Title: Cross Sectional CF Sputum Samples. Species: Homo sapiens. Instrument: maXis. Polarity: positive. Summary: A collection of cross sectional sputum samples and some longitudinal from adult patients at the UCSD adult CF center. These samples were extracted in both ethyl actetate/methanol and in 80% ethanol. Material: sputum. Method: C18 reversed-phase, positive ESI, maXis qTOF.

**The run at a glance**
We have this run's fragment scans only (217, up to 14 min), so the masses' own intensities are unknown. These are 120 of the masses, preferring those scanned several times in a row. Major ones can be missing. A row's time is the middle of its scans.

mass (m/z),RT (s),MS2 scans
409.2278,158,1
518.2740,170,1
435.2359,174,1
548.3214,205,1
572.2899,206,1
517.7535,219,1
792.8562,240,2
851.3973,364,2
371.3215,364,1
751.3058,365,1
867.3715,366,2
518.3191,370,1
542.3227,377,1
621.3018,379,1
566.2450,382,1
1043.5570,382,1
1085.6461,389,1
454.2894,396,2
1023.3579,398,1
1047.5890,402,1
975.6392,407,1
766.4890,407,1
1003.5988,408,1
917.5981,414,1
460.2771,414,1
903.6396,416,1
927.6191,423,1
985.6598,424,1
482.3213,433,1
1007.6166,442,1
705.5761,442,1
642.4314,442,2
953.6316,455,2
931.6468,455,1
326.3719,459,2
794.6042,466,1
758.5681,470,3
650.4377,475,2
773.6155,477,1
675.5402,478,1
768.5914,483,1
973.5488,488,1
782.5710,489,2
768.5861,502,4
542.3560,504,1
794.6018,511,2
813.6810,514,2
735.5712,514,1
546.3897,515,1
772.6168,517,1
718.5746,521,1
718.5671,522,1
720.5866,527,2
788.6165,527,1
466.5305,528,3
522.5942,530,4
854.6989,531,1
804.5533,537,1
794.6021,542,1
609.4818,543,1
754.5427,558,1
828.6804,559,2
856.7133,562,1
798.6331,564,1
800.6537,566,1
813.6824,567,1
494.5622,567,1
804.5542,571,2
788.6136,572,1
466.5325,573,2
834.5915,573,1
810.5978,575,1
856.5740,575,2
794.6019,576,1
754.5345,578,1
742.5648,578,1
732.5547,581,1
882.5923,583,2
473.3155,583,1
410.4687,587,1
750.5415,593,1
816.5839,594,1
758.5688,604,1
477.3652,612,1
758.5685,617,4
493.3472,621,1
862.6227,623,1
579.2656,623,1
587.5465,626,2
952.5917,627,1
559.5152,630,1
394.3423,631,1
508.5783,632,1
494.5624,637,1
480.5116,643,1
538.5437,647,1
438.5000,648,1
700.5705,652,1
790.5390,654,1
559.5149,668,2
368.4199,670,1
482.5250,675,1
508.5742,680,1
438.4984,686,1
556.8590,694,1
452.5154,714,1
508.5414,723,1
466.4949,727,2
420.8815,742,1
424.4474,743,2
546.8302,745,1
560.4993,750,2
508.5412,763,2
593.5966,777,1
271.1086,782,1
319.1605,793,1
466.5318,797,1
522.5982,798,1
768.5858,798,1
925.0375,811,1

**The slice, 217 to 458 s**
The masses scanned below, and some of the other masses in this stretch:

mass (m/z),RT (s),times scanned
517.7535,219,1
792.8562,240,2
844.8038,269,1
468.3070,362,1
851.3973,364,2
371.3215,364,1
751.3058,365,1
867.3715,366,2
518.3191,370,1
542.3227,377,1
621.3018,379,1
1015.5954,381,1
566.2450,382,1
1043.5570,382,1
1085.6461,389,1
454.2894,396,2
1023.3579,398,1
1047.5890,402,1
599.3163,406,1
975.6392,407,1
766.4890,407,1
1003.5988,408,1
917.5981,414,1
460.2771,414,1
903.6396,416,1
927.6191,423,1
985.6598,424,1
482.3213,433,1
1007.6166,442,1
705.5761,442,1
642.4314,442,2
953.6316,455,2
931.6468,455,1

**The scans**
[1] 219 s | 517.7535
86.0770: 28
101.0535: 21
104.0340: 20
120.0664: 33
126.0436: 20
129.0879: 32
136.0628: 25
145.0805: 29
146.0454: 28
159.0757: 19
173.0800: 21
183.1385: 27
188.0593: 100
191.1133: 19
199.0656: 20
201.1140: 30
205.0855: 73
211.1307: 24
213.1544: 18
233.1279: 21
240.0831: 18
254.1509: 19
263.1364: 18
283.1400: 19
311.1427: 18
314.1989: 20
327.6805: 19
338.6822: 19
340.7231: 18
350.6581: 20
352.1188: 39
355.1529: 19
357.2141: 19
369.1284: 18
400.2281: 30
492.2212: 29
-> No confident match or formula.

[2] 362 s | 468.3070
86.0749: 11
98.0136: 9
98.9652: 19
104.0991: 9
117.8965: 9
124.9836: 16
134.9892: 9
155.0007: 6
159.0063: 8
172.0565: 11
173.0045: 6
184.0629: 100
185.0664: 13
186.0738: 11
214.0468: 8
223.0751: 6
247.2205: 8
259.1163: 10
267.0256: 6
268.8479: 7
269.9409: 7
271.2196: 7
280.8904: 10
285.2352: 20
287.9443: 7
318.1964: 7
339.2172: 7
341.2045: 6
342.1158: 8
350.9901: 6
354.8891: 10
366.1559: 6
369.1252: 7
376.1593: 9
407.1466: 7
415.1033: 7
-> Best ion formula, uncertain: C22H47NO7P+. This scan alone may not settle the call. Some main peaks are unassigned, so the spectrum may be mixed.

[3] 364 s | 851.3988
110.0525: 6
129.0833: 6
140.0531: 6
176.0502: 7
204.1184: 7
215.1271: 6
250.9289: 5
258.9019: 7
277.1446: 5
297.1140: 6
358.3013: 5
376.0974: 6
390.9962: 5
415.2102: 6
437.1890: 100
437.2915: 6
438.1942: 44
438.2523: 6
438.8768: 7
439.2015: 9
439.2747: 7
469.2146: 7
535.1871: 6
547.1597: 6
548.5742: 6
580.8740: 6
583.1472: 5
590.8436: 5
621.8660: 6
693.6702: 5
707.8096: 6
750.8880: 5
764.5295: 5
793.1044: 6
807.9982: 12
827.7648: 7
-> Best ion formula, uncertain: C48H60NaO12+. This scan alone may not settle the call. Confidence 0.72.
Peaks: 439.2015: C31H28NaO+; 437.2915: C25H41O6+; 297.1140: C18H17O4+; 277.1446: C16H21O4+; 215.1271: C11H19O4+

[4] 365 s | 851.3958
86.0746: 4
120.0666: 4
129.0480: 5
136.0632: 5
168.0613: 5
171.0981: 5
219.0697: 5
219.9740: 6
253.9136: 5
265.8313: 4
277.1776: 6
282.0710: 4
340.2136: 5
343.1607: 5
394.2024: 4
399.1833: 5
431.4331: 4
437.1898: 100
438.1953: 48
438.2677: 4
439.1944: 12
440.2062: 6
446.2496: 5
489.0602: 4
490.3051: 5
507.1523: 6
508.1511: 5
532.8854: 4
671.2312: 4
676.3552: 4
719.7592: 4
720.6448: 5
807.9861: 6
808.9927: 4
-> Best ion formula, uncertain: C48H60NaO12+. This scan alone may not settle the call. Confidence 0.74.
Peaks: 507.1523: C24H27O12+; 399.1833: C16H31O11+; 343.1607: C13H27O10+; 277.1776: C15H26NaO3+; 171.0981: C7H16NaO3+

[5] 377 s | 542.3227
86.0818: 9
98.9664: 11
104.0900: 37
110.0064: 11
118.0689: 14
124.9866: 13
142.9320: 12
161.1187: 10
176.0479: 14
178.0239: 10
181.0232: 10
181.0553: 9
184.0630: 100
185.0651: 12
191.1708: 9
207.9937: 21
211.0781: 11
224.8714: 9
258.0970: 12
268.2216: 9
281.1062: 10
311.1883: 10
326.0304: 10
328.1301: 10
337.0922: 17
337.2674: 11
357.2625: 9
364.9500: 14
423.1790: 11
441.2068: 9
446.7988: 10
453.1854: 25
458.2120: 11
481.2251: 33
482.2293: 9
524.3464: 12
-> Composition C28H49NO7P+; not identified further. This scan alone may not settle the call. Some main peaks are unassigned, so the spectrum may be mixed.

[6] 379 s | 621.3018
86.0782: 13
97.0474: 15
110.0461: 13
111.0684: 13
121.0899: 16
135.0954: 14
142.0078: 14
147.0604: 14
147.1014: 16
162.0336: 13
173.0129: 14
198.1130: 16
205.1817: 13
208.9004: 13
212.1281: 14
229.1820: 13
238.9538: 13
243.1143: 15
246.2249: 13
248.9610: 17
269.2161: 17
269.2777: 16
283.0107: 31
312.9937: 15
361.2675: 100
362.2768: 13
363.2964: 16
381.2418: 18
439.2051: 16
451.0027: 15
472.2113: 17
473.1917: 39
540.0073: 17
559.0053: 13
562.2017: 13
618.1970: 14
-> Best ion formula, uncertain: C29H50O12P+. This scan alone may not settle the call. Some main peaks are unassigned, so the spectrum may be mixed.

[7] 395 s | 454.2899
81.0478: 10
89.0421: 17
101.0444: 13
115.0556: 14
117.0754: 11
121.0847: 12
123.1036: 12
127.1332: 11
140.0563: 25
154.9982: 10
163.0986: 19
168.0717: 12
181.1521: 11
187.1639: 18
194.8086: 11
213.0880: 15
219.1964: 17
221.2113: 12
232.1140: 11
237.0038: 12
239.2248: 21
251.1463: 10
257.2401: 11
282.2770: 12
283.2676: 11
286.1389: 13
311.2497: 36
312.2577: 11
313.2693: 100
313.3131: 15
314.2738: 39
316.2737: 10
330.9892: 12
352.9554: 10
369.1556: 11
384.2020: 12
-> Best ion formula, uncertain: C21H45NO7P+. This scan alone may not settle the call.

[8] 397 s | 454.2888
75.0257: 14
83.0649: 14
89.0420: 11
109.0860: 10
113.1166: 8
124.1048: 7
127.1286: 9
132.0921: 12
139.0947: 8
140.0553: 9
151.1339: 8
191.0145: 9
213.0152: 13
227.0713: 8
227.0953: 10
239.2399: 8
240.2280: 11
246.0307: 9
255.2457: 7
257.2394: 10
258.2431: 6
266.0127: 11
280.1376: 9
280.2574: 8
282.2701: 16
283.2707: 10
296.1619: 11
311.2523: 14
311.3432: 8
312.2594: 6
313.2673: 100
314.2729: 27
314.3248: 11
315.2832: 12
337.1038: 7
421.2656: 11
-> Best ion formula, uncertain: C21H45NO7P+. This scan alone may not settle the call.

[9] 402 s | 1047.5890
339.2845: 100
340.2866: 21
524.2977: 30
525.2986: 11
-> Composition C48H93N2O18P2+; not identified further. Another ion of the same compound would help confirm this.

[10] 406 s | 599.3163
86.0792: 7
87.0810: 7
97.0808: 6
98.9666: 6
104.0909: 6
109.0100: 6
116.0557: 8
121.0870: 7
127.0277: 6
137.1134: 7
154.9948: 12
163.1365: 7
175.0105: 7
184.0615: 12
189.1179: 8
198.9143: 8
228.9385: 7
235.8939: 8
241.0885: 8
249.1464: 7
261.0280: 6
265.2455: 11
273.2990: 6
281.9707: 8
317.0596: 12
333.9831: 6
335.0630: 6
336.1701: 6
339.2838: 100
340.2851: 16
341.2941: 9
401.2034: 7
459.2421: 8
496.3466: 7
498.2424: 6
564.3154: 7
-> Best ion formula, uncertain: C27H52O12P+. This scan alone may not settle the call.

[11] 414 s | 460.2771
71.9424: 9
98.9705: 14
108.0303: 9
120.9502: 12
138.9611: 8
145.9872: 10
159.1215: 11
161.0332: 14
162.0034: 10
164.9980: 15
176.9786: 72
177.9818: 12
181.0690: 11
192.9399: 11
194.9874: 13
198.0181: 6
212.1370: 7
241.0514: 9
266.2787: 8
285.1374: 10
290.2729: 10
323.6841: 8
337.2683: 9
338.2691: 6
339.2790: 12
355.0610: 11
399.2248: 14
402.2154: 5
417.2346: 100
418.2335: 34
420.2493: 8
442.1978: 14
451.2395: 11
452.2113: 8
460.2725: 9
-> Composition C21H44NNaO6P+; not identified further. This scan alone may not settle the call.

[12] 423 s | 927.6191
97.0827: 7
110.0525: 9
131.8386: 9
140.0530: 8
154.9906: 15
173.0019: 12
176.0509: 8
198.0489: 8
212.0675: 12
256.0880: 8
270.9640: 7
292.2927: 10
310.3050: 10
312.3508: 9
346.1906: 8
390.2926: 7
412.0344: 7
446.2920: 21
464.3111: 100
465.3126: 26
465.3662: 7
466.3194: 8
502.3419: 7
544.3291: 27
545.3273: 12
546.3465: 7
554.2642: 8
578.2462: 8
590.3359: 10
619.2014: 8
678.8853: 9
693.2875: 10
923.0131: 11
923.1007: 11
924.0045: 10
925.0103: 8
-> Best ion formula, uncertain: C46H93N2O12P2+. Another ion of the same compound would help confirm this. Confidence 0.66.
Peaks: 578.2462: C22H46NO12P2+; 554.2642: C24H46NO9P2+; 464.3111: C23H47NO6P+; 212.0675: C6H15NO5P+

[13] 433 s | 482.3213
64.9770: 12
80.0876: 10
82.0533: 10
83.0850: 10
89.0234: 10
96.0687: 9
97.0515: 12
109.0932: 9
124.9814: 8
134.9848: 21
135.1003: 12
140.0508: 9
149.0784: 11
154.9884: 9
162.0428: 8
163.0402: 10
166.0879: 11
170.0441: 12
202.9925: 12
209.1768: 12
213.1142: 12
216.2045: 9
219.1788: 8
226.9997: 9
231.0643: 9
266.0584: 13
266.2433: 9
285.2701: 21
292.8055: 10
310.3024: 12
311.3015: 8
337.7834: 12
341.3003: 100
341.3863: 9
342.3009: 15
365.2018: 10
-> Mass differences fit C2H8NO4P to 341.3003.

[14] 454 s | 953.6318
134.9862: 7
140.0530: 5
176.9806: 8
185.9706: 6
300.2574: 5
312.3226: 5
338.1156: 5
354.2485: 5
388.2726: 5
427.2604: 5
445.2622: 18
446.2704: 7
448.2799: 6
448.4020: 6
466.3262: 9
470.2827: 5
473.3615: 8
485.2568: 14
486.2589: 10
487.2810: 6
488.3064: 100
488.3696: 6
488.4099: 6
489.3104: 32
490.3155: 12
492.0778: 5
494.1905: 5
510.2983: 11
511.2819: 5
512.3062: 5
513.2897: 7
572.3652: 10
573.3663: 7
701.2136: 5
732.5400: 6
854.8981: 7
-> Composition C46H96N2NaO12P2+; not identified further. Another ion of the same compound would help confirm this.

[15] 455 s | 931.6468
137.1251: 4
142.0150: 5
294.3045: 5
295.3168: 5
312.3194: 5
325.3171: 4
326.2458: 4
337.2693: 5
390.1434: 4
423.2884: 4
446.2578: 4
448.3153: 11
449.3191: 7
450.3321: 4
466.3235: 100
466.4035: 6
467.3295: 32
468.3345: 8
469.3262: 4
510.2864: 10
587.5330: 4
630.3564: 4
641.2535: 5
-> Best ion formula, uncertain: C53H92N2O9P+. This scan alone may not settle the call. Confidence 0.71.
Peaks: 630.3564: C35H53NO7P+; 510.2864: C30H40NO6+; 450.3321: C23H49NO5P+; 337.2693: C16H37N2O5+

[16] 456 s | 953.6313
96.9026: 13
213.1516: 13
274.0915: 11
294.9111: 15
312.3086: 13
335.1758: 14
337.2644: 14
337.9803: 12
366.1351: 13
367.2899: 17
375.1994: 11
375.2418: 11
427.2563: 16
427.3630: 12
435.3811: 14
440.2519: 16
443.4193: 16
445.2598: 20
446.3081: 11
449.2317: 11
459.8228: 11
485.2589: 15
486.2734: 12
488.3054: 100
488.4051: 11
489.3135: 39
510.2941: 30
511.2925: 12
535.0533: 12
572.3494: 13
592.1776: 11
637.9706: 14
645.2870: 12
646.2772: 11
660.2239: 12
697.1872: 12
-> Best ion formula, uncertain: C46H96N2NaO12P2+. Another ion of the same compound would help confirm this. Confidence 0.58.
Peaks: 645.2870: C24H52N2NaO12P2+; 572.3494: C26H56NO8P2+

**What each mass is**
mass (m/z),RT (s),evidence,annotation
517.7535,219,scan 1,unknown
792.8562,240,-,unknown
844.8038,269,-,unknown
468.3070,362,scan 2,tentatively C22H47NO7P+ (the spectrum may be mixed)
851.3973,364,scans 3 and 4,tentatively C48H60NaO12+
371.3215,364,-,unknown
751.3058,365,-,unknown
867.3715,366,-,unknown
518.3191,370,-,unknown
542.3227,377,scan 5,probably C28H49NO7P+ (the spectrum may be mixed)
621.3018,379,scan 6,tentatively C29H50O12P+ (the spectrum may be mixed)
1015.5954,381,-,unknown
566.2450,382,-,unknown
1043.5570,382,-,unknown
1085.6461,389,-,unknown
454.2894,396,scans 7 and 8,tentatively C21H45NO7P+
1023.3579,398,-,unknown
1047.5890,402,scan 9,probably C48H93N2O18P2+
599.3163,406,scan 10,tentatively C27H52O12P+
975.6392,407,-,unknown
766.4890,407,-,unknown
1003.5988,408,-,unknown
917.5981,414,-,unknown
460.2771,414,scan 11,probably C21H44NNaO6P+
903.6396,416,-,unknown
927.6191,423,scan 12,tentatively C46H93N2O12P2+
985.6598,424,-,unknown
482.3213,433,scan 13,unknown
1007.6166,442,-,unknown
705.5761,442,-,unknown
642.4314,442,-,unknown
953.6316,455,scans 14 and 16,probably C46H96N2NaO12P2+
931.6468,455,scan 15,tentatively C53H92N2O9P+